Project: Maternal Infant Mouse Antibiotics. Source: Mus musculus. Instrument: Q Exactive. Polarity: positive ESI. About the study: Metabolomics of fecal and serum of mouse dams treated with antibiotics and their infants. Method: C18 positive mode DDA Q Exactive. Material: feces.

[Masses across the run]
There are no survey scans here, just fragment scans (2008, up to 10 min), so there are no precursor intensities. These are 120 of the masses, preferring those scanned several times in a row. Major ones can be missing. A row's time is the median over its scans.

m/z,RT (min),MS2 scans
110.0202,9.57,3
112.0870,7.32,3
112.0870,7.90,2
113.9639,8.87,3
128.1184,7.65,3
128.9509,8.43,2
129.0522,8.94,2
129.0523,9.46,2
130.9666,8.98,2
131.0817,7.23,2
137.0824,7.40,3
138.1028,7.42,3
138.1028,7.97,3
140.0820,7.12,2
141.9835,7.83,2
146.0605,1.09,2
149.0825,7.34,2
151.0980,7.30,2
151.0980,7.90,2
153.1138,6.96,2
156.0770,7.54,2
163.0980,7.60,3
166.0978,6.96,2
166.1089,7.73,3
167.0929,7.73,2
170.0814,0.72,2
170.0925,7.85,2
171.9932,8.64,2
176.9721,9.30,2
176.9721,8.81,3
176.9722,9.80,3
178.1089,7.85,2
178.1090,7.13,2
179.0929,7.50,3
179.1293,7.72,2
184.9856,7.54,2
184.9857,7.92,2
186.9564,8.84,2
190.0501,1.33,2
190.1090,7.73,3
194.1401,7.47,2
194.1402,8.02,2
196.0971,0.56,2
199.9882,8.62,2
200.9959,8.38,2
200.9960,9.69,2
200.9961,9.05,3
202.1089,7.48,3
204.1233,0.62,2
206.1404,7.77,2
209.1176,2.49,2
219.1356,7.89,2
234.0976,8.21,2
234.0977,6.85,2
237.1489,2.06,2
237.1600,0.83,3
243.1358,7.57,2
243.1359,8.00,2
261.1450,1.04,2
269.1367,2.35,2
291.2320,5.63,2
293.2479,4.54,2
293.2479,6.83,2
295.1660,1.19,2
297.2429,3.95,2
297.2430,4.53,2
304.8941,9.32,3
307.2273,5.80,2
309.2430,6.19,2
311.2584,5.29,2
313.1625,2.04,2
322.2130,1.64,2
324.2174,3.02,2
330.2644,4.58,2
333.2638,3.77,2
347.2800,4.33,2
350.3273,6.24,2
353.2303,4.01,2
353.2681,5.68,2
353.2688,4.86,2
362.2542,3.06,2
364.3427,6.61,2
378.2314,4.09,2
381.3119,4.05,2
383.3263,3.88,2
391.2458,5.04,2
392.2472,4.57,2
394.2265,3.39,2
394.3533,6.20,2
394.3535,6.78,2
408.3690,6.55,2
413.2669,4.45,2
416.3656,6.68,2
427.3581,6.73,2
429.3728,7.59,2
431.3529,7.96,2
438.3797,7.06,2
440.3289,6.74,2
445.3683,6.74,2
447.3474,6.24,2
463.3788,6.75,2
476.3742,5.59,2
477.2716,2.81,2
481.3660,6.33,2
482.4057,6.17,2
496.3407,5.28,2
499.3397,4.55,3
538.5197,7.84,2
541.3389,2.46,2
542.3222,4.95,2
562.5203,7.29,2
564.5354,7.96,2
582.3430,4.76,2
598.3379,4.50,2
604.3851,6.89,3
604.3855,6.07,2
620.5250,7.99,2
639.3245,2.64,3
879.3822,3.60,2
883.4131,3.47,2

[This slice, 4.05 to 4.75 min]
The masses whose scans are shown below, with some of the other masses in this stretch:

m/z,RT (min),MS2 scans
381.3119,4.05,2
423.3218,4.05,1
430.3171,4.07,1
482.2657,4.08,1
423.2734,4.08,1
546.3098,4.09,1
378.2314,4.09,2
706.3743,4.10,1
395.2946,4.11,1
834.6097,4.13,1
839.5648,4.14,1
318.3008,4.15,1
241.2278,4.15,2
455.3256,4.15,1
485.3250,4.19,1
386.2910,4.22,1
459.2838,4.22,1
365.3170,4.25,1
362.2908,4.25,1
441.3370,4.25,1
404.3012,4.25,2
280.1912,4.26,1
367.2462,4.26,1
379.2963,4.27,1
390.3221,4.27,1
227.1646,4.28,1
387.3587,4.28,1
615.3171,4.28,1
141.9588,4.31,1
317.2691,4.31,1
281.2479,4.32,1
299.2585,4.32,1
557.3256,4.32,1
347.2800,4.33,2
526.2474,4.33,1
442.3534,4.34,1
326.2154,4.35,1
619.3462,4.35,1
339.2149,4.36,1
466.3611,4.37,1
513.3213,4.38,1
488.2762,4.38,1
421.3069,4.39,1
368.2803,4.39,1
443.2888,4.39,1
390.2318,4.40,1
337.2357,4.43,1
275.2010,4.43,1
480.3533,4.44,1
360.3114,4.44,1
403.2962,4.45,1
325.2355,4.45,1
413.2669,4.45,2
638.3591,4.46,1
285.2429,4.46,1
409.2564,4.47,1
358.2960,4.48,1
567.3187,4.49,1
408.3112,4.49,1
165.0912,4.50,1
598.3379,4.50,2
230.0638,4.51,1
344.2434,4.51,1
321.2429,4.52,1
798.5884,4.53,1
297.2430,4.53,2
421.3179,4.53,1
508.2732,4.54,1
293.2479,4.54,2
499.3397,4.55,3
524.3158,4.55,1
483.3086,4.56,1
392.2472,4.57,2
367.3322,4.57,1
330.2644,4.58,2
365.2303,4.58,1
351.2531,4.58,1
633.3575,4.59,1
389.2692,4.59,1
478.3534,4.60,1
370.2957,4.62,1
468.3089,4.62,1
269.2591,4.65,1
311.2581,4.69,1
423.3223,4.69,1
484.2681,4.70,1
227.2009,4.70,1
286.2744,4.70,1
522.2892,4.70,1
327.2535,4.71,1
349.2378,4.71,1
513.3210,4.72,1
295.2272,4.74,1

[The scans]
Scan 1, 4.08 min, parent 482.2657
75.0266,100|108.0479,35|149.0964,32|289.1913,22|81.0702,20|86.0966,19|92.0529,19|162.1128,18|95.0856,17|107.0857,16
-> Fragments with one fitting formula: 162.1128 C7H16NO3+, 149.0964 C10H13O+, 107.0857 C8H11+, 95.0856 C7H11+, 86.0966 C5H12N+, 81.0702 C6H9+. Often a marker: 86.0966 (leucine or isoleucine immonium); isomers are possible. Formula: undetermined. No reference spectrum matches.

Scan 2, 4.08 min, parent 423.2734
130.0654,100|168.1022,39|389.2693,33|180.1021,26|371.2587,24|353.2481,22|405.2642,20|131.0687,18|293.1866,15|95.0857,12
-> The ion is C24H39O6+. A better scan would help confirm this. Much of the strong signal is not assigned to this ion.

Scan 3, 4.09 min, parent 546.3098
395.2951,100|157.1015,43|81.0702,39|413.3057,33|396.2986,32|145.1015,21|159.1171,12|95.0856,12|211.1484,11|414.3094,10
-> Likely formula C27H44O8S ([M+NH4]+, ion C27H48NO8S+).

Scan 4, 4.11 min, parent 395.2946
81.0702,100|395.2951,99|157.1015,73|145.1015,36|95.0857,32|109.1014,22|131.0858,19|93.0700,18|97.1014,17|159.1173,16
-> Fragments with one fitting formula: 159.1173 C12H15+, 157.1015 C12H13+, 145.1015 C11H13+, 131.0858 C10H11+, 109.1014 C8H13+, 97.1014 C7H13+, 95.0857 C7H11+, 93.0700 C7H9+, 81.0702 C6H9+. Formula: undetermined. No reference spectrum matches.

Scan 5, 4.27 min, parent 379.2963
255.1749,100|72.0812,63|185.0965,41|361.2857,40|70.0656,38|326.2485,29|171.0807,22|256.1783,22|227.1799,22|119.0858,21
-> Likely formula C22H38N2O3 ([M+H]+, ion C22H39N2O3+).
Peak formulas, by exact mass:
  361.2857: C22H37N2O2+ (loss of H2O)
  326.2485: C22H32NO+ (loss of 2 H2O + NH3)
  185.0965: C13H13O+
  171.0807: C12H11O+
  119.0858: C9H11+
  72.0812: C4H10N+
  70.0656: C4H8N+

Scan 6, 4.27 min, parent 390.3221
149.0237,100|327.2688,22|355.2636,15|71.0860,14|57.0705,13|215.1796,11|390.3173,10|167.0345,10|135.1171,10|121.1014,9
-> Tentative composition C21H44NO5+. This spectrum alone may not be enough to confirm it.

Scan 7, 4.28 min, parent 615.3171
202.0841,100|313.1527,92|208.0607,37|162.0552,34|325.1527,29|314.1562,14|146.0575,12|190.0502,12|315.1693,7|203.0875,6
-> [M+Na]+ of C33H44N4O6, probably Urobilinogen, CCC1=C(C)C(Cc2[nH]c(Cc3[nH]c(CC4NC(=O)C(C)=C4CC)c(C)c3CCC(=O)O)c(CCC(=O)O)c2C)NC1=O. Class: Tetrapyrroles and derivatives.
Peak formulas, by exact mass:
  325.1527: C17H22N2NaO3+
  315.1693: C16H24N2NaO3+
  313.1527: C16H22N2NaO3+
  208.0607: C10H10NO4+
  202.0841: C10H13NNaO2+
  190.0502: C10H8NO3+
  162.0552: C9H8NO2+
  146.0575: C7H9NNaO+
Structure candidates for C33H44N4O6 [M+Na]+, most likely first:
  Urobilinogen, CCC1=C(C)C(Cc2[nH]c(Cc3[nH]c(CC4NC(=O)C(C)=C4CC)c(C)c3CCC(=O)O)c(CCC(=O)O)c2C)NC1=O (0.70)
  CCC1=C(C)C(Cc2[nH]c(Cc3[nH]c(CC4NC(=O)C(CC)=C4C)c(C)c3CCC(=O)O)c(CCC(=O)O)c2C)NC1=O (0.08)
  something else (0.22)

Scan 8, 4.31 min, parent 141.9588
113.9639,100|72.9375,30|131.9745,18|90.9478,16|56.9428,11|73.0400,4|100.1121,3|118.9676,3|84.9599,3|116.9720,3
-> Likely inorganic or metal-containing ion.

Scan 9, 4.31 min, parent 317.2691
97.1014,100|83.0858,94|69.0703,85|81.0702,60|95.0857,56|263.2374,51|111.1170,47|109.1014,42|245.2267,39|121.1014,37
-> [M+H]+ of C18H36O4; probably 9,10-Dihydroxystearic acid, CCCCCCCCC(O)C(O)CCCCCCCC(=O)O or a near isomer. Class: Fatty Acyls.
Peak formulas, by exact mass:
  263.2374: C18H31O+ (loss of 3 H2O)
  245.2267: C18H29+
  111.1170: C8H15+
  109.1014: C8H13+
  97.1014: C7H13+
  95.0857: C7H11+
  83.0858: C6H11+
  81.0702: C6H9+
  69.0703: C5H9+

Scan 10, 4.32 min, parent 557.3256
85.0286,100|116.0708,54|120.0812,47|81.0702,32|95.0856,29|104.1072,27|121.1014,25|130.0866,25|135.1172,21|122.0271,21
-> Fragments with one fitting formula: 135.1172 C10H15+, 130.0866 C6H12NO2+, 120.0812 C8H10N+, 116.0708 C5H10NO2+, 104.1072 C5H14NO+, 95.0856 C7H11+, 85.0286 C4H5O2+, 81.0702 C6H9+. Often a marker: 120.0812 (phenylalanine immonium), 104.1072 (choline); isomers are possible. Candidate ion formulas, none certain: C28H49N2O7S+, score 0.09. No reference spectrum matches.

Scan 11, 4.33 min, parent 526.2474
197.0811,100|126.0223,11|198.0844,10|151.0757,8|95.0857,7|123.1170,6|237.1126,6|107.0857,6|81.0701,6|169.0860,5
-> Candidate ion formulas, none certain: C26H40NO8S+, score 0.60. Under C26H40NO8S+: fragments: 237.1126 C13H17O4+, 197.0811 C10H13O4+, 169.0860 C9H13O3+, 151.0757 C9H11O2+, 126.0223 C2H8NO3S+, 123.1170 C9H15+, 107.0857 C8H11+, 95.0857 C7H11+, 81.0701 C6H9+. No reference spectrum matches.

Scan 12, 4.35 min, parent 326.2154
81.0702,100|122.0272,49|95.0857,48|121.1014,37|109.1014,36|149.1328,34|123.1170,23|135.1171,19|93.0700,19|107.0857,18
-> [M+H]+ of C18H31NO2S, probably S-farnesylcysteine, CC(C)=CCCC(C)=CCCC(C)=CCSCC(N)C(=O)O. Class: Prenol lipids.
Peak formulas, by exact mass:
  149.1328: C11H17+
  135.1171: C10H15+
  123.1170: C9H15+ from *C=C(C)CCC=C(C)C
  122.0272: C3H8NO2S+
  109.1014: C8H13+
  107.0857: C8H11+
  95.0857: C7H11+
  93.0700: C7H9+
  81.0702: C6H9+
Structure candidates for C18H31NO2S [M+H]+, most likely first:
  S-farnesylcysteine, CC(C)=CCCC(C)=CCCC(C)=CCSCC(N)C(=O)O (0.70)
  CC(C)=CCCC(C)=CCCC(C)=CCNC(CS)C(=O)O (0.08)
  something else (0.22)

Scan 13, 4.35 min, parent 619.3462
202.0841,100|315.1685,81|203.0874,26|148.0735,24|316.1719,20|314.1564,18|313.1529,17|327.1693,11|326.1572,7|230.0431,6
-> [M+Na]+ of C33H48N4O6, probably Stercobilinogen, CCC1C(=O)NC(Cc2[nH]c(Cc3[nH]c(CC4NC(=O)C(C)C4CC)c(C)c3CCC(=O)O)c(CCC(=O)O)c2C)C1C.
Peak formulas, by exact mass:
  327.1693: C17H24N2NaO3+
  326.1572: C14H25NNaO6+
  315.1685: C16H24N2NaO3+
  313.1529: C16H22N2NaO3+
  230.0431: C10H9NNaO4+
  202.0841: C10H13NNaO2+
  148.0735: C7H11NNaO+
Structure candidates for C33H48N4O6 [M+Na]+, most likely first:
  Stercobilinogen, CCC1C(=O)NC(Cc2[nH]c(Cc3[nH]c(CC4NC(=O)C(C)C4CC)c(C)c3CCC(=O)O)c(CCC(=O)O)c2C)C1C (0.74)
  something else (0.26)

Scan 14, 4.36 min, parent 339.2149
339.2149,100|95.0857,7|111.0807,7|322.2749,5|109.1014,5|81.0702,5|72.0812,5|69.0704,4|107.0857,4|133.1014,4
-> Tentative composition C17H32NaO5+. A better scan would help confirm this.
Peak formulas, by exact mass:
  339.2149: C17H32NaO5+ precursor
  133.1014: C10H13+
  111.0807: C7H11O+
  109.1014: C8H13+
  107.0857: C8H11+
  95.0857: C7H11+
  81.0702: C6H9+
  69.0704: C5H9+

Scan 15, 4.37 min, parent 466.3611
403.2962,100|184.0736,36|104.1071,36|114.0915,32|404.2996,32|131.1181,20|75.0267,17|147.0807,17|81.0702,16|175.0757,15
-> Fragments with one fitting formula: 131.1181 C6H15N2O+, 114.0915 C6H12NO+, 104.1071 C5H14NO+, 81.0702 C6H9+. Often a marker: 104.1071 (choline); isomers are possible. Formula: undetermined. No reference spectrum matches.

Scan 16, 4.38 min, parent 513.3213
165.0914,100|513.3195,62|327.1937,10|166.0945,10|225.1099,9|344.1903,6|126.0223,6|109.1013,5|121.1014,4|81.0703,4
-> Likely formula C29H46O6 ([M+Na]+, ion C29H46NaO6+). This ion alone may not settle the call.
Peak formulas, by exact mass:
  513.3195: C29H46NaO6+ precursor
  327.1937: C19H28NaO3+
  225.1099: C10H18NaO4+
  165.0914: C10H13O2+
  109.1013: C8H13+
  81.0703: C6H9+

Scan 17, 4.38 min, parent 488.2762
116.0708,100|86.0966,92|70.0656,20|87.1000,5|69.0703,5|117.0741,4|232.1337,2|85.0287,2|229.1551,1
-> Tentative composition C26H38N3O6+. Class: Carboxylic acids and derivatives.
Peak formulas, by exact mass:
  116.0708: C5H10NO2+
  86.0966: C5H12N+
  70.0656: C4H8N+
  69.0703: C5H9+

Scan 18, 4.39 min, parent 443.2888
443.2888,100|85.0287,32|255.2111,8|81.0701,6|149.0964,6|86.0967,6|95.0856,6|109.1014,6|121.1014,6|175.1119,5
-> Fragments with one fitting formula: 149.0964 C10H13O+, 109.1014 C8H13+, 95.0856 C7H11+, 86.0967 C5H12N+, 85.0287 C4H5O2+, 81.0701 C6H9+. Often a marker: 86.0967 (leucine or isoleucine immonium); isomers are possible. Formula: undetermined. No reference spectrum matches.

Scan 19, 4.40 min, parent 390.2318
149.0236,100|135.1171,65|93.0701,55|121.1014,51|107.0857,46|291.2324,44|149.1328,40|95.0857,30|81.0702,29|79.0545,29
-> Tentative composition C19H36NO5S+. This ion alone may not settle the call.
Peak formulas, by exact mass:
  291.2324: C19H31O2+
  149.1328: C11H17+
  149.0236: C8H5O3+
  135.1171: C10H15+
  107.0857: C8H11+
  95.0857: C7H11+
  93.0701: C7H9+
  81.0702: C6H9+
  79.0545: C6H7+

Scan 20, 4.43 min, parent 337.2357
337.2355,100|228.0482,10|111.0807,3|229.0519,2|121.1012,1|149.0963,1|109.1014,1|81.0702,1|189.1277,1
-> The ion is C18H34NaO4+. This ion alone may not settle the call.

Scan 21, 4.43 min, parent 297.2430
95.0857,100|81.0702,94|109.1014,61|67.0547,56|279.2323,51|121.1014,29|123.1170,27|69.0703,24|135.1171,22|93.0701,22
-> Tentatively the lipid FA 18:1;O2 (C18H34O4, [M+H-H2O]+).
Peak formulas, by exact mass:
  279.2323: C18H31O2+ (loss of H2O)
  135.1171: C10H15+
  123.1170: C9H15+
  109.1014: C8H13+
  95.0857: C7H11+
  93.0701: C7H9+
  81.0702: C6H9+
  69.0703: C5H9+
  67.0547: C5H7+

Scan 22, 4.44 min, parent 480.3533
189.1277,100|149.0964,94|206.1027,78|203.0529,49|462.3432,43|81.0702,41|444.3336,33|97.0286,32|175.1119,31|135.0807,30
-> The ion is C24H50NO8+. A better scan would help confirm this.
Peak formulas, by exact mass:
  462.3432: C24H48NO7+ (loss of H2O)
  444.3336: C24H46NO6+ (loss of 2 H2O)
  206.1027: C8H16NO5+
  189.1277: C13H17O+
  175.1119: C12H15O+
  149.0964: C10H13O+
  135.0807: C9H11O+
  97.0286: C5H5O2+
  81.0702: C6H9+

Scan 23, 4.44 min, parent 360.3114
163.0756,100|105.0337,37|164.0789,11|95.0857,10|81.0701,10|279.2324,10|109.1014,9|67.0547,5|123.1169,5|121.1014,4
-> Candidate ion formulas, none certain: C20H42NO4+, score 0.87. The first would be C20H38O4 as [M+NH4]+. Under C20H42NO4+: peaks explained: 279.2324 C18H31O2+, 123.1169 C9H15+, 109.1014 C8H13+, 105.0337 C7H5O+, 95.0857 C7H11+, 81.0701 C6H9+, 67.0547 C5H7+. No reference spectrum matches.

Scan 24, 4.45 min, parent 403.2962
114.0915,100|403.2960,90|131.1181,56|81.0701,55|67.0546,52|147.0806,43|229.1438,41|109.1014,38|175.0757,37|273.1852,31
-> Tentative composition C24H39N2O3+.
Peak formulas, by exact mass:
  403.2960: C24H39N2O3+ precursor
  273.1852: C18H25O2+
  175.0757: C11H11O2+
  147.0806: C10H11O+
  131.1181: C6H15N2O+
  114.0915: C6H12NO+
  109.1014: C8H13+
  81.0701: C6H9+
  67.0546: C5H7+

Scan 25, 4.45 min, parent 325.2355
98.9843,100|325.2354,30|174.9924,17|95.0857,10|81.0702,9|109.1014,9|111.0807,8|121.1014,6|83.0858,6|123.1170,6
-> Tentative composition C17H34NaO4+. A better scan would help confirm this.

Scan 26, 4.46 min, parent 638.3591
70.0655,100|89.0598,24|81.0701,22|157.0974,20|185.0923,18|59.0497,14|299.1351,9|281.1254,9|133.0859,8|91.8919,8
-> Tentative composition C31H52N5O7S+.
Peak formulas, by exact mass:
  299.1351: C12H19N4O5+
  281.1254: C12H17N4O4+
  185.0923: C8H13N2O3+
  157.0974: C7H13N2O2+
  81.0701: C6H9+
  70.0655: C4H8N+
  59.0497: C3H7O+
Structure candidates for C31H51N5O7S [M+H]+, most likely first:
  CC(S(=O)O)C1(NC(=O)NC(C(=O)N2CCCC2C(=O)NC(CCC2CC2)C(=O)C(=O)NC2CC2)C(C)(C)C)CCCCC1 (0.10)
  something else (0.90)

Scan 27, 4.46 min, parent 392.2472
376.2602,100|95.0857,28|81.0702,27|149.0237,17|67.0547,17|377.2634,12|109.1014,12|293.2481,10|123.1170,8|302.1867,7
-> Tentative composition C19H38NO5S+. A better scan would help confirm this. Much of the strong signal is not assigned to this ion.

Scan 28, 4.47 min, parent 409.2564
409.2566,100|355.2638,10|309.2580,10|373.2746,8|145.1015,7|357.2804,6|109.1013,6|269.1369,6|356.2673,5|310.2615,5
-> Likely formula C21H38O6 ([M+Na]+, ion C21H38NaO6+). This ion alone may not settle the call.
Peak formulas, by exact mass:
  409.2566: C21H38NaO6+ precursor
  269.1369: C12H22NaO5+
  145.1015: C11H13+
  109.1013: C8H13+

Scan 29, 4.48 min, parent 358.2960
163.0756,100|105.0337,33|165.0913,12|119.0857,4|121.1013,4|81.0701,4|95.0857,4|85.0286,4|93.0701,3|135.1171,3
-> Tentative composition C20H40NO4+. A better scan would help confirm this.
Peak formulas, by exact mass:
  165.0913: C10H13O2+
  163.0756: C10H11O2+
  119.0857: C9H11+
  105.0337: C7H5O+

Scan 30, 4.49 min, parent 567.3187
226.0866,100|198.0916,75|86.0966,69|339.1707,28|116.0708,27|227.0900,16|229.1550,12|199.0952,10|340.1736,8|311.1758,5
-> Fragments with one fitting formula: 116.0708 C5H10NO2+, 86.0966 C5H12N+. Candidate ion formulas, none certain: C31H43N4O6+, score 0.22. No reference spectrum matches.

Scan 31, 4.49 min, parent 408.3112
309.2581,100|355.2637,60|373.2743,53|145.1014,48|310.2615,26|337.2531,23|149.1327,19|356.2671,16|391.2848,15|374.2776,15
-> Formula C24H38O4, ion [M+NH4]+. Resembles 12-Ketolithocholic acid (CC(CCC(=O)O)C1CCC2C3CCC4CC(O)CCC4(C)C3CC(=O)C12C) but not peak for peak; possibly an isomer. Belongs to Lipids and lipid-like molecules > Steroids and steroid derivatives.
Peak formulas, by exact mass:
  391.2848: C24H39O4+ (loss of NH3)
  373.2743: C24H37O3+ (loss of H2O + NH3)
  355.2637: C24H35O2+ (loss of 2 H2O + NH3)
  337.2531: C24H33O+
  309.2581: C23H33+
  149.1327: C11H17+
  145.1014: C11H13+

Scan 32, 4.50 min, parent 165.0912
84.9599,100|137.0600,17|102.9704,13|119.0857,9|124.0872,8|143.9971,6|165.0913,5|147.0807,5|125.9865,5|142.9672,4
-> The ion is C10H13O2+. Much of the strong signal is not assigned to this ion.

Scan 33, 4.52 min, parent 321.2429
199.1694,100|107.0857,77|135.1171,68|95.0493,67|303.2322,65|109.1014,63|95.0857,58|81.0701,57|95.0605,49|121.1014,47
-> Likely formula C20H32O3 ([M+H]+, ion C20H33O3+).
Peak formulas, by exact mass:
  303.2322: C20H31O2+ (loss of H2O)
  199.1694: C12H23O2+
  135.1171: C10H15+
  109.1014: C8H13+
  107.0857: C8H11+
  95.0857: C7H11+
  95.0493: C6H7O+
  81.0701: C6H9+

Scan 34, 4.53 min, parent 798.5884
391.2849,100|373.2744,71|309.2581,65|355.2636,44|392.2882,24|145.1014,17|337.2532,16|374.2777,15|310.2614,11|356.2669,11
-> Comes out with scan 31, and together they fit one molecule, C24H38O4, as [M+NH4]+ there and [2M+NH4]+ here. [2M+NH4]+ of C24H38O4; probably 12-Ketolithocholic acid, CC(CCC(=O)O)C1CCC2C3CCC4CC(O)CCC4(C)C3CC(=O)C12C or a near isomer. Class: Steroids and steroid derivatives. This ion alone may not settle the call.
Peak formulas, by exact mass:
  391.2849: C24H39O4+
  373.2744: C24H37O3+
  355.2636: C24H35O2+
  337.2532: C24H33O+
  309.2581: C23H33+
  145.1014: C11H13+

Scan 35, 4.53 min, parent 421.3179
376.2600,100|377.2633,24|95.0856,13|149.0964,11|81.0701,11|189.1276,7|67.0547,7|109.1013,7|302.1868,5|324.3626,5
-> Tentative composition C23H41N4O3+. A better scan would help confirm this.
Peak formulas, by exact mass:
  376.2600: C21H34N3O3+ (loss of C2H7N)
  189.1276: C13H17O+
  149.0964: C10H13O+
  109.1013: C8H13+
  95.0856: C7H11+
  81.0701: C6H9+
  67.0547: C5H7+

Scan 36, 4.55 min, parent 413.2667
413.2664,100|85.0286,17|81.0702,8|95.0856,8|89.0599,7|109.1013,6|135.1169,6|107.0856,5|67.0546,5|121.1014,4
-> Elutes with scan 31, and together they fit one molecule, C24H38O4, as [M+NH4]+ there and [M+Na]+ here. So this ion is probably C24H38NaO4+.
Peak formulas, by exact mass:
  413.2664: C24H38NaO4+ precursor
  135.1169: C10H15+
  109.1013: C8H13+
  107.0856: C8H11+
  95.0856: C7H11+
  85.0286: C4H5O2+
  81.0702: C6H9+
  67.0546: C5H7+
Structure candidates for C24H38O4 [M+Na]+, most likely first:
  3a,7k-chenodeoxy-cholic-acid, CC(CCC(=O)O)C1CCC2C3C(=O)CC4CC(O)CCC4(C)C3CCC12C (0.08)
  12alpha-hydroxy-3-oxo-5beta-cholan-24-oate, CC(CCC(=O)O)C1CCC2C3CCC4CC(=O)CCC4(C)C3CC(O)C12C (0.04)
  something else (0.88)

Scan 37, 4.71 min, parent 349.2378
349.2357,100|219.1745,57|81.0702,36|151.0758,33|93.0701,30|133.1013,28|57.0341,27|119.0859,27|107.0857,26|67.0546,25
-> Fragments with one fitting formula: 151.0758 C9H11O2+, 133.1013 C10H13+, 119.0859 C9H11+, 107.0857 C8H11+, 93.0701 C7H9+, 81.0702 C6H9+, 67.0546 C5H7+, 57.0341 C3H5O+. Formula: undetermined. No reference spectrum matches.

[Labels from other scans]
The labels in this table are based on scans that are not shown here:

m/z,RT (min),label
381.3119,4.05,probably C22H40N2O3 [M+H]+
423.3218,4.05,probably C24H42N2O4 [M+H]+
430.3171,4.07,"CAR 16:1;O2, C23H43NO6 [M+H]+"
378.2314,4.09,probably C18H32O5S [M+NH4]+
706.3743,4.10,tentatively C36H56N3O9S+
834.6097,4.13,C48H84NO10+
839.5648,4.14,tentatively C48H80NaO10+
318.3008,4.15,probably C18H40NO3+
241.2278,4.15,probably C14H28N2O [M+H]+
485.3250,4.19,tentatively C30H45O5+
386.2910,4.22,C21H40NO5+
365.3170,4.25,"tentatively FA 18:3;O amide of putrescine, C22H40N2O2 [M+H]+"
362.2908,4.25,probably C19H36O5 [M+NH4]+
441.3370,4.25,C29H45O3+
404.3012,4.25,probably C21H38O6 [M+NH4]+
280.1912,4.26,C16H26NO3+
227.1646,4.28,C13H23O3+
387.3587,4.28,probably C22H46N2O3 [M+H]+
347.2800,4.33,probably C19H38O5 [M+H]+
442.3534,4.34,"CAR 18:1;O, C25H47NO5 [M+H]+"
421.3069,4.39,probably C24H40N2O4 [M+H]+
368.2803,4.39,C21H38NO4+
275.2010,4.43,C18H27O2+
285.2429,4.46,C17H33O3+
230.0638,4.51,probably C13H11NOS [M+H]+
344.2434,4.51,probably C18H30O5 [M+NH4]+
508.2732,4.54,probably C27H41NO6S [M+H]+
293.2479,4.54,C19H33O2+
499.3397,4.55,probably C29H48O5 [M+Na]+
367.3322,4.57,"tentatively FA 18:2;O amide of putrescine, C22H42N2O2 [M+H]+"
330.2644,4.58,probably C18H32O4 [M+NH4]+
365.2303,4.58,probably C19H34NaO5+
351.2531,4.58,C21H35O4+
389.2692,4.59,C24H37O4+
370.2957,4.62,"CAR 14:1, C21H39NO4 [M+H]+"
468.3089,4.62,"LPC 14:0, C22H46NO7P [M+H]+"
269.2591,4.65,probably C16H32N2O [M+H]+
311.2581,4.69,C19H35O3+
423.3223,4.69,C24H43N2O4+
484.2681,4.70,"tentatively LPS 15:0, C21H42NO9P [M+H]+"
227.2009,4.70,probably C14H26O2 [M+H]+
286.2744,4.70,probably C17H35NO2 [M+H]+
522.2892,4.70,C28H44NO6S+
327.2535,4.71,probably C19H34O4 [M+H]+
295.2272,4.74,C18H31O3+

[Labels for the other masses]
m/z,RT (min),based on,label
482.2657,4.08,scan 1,unknown
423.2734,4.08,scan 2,probably C24H39O6+ (the spectrum may be mixed)
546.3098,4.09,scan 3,probably C27H44O8S [M+NH4]+
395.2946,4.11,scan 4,unknown
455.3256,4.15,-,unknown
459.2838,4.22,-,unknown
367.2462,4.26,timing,probably [M+Na]+ of the molecule that gives 362.2908 (C19H36O5)
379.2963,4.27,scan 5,probably C22H38N2O3 [M+H]+
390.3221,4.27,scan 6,tentatively C21H44NO5+
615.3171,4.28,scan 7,"likely Urobilinogen, C33H44N4O6 [M+Na]+"
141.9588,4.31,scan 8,probably an inorganic or metal-containing ion
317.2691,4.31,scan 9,"likely 9,10-Dihydroxystearic acid or an isomer, C18H36O4 [M+H]+"
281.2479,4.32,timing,"probably [M+H-2H2O]+ of the molecule that gives 317.2691 (likely 9,10-Dihydroxystearic acid or an isomer)"
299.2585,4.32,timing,"probably [M+H-H2O]+ of the molecule that gives 317.2691 (likely 9,10-Dihydroxystearic acid or an isomer)"
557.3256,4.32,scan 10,unknown
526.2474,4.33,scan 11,unknown
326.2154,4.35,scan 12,"likely S-farnesylcysteine, C18H31NO2S [M+H]+"
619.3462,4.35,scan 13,"likely Stercobilinogen, C33H48N4O6 [M+Na]+"
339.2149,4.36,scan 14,tentatively C17H32NaO5+
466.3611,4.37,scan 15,unknown
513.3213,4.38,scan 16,probably C29H46O6 [M+Na]+
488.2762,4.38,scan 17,tentatively C26H38N3O6+
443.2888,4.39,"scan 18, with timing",probably [M+Na]+ of the molecule that gives 421.3069 (C24H40N2O4)
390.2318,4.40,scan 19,tentatively C19H36NO5S+
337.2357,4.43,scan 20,probably C18H34NaO4+
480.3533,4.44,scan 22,probably C24H50NO8+
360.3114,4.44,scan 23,unknown
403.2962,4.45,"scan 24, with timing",probably [M+H-H2O]+ of the molecule that gives 421.3069 (C24H40N2O4)
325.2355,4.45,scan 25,tentatively C17H34NaO4+
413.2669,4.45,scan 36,tentatively C24H38NaO4+
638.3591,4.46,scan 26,tentatively C31H52N5O7S+
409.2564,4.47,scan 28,probably C21H38O6 [M+Na]+
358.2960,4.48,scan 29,tentatively C20H40NO4+
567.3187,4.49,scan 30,unknown
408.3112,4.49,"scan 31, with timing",probably [M+NH4]+ of the molecule that gives 798.5884 (likely 12-Ketolithocholic acid or an isomer)
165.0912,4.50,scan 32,probably C10H13O2+ (the spectrum may be mixed)
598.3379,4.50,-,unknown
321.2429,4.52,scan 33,probably C20H32O3 [M+H]+
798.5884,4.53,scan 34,"likely 12-Ketolithocholic acid or an isomer, C24H38O4 [2M+NH4]+"
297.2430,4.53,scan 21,"tentatively FA 18:1;O2, C18H34O4 [M+H-H2O]+"
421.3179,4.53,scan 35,tentatively C23H41N4O3+
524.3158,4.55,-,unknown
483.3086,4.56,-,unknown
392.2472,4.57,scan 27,tentatively C19H38NO5S+ (the spectrum may be mixed)
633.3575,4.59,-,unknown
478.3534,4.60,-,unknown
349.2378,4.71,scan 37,unknown
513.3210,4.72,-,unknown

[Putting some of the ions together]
- At 4.25 min, 2 masses probably come from one molecule, C19H36O5: 362.2908 [M+NH4]+ and 367.2462 [M+Na]+.
- At 4.31 min, 3 masses probably come from one molecule, likely 9,10-Dihydroxystearic acid or an isomer (C18H36O4): 317.2691 [M+H]+, 299.2585 [M+H-H2O]+ and 281.2479 [M+H-2H2O]+.
- At 4.39 min, 3 masses probably come from one molecule, C24H40N2O4: 421.3069 [M+H]+, 443.2888 [M+Na]+ and 403.2962 [M+H-H2O]+.
- At 4.53 min, 2 masses probably come from one molecule, likely 12-Ketolithocholic acid or an isomer (C24H38O4): 798.5884 [2M+NH4]+ and 408.3112 [M+NH4]+.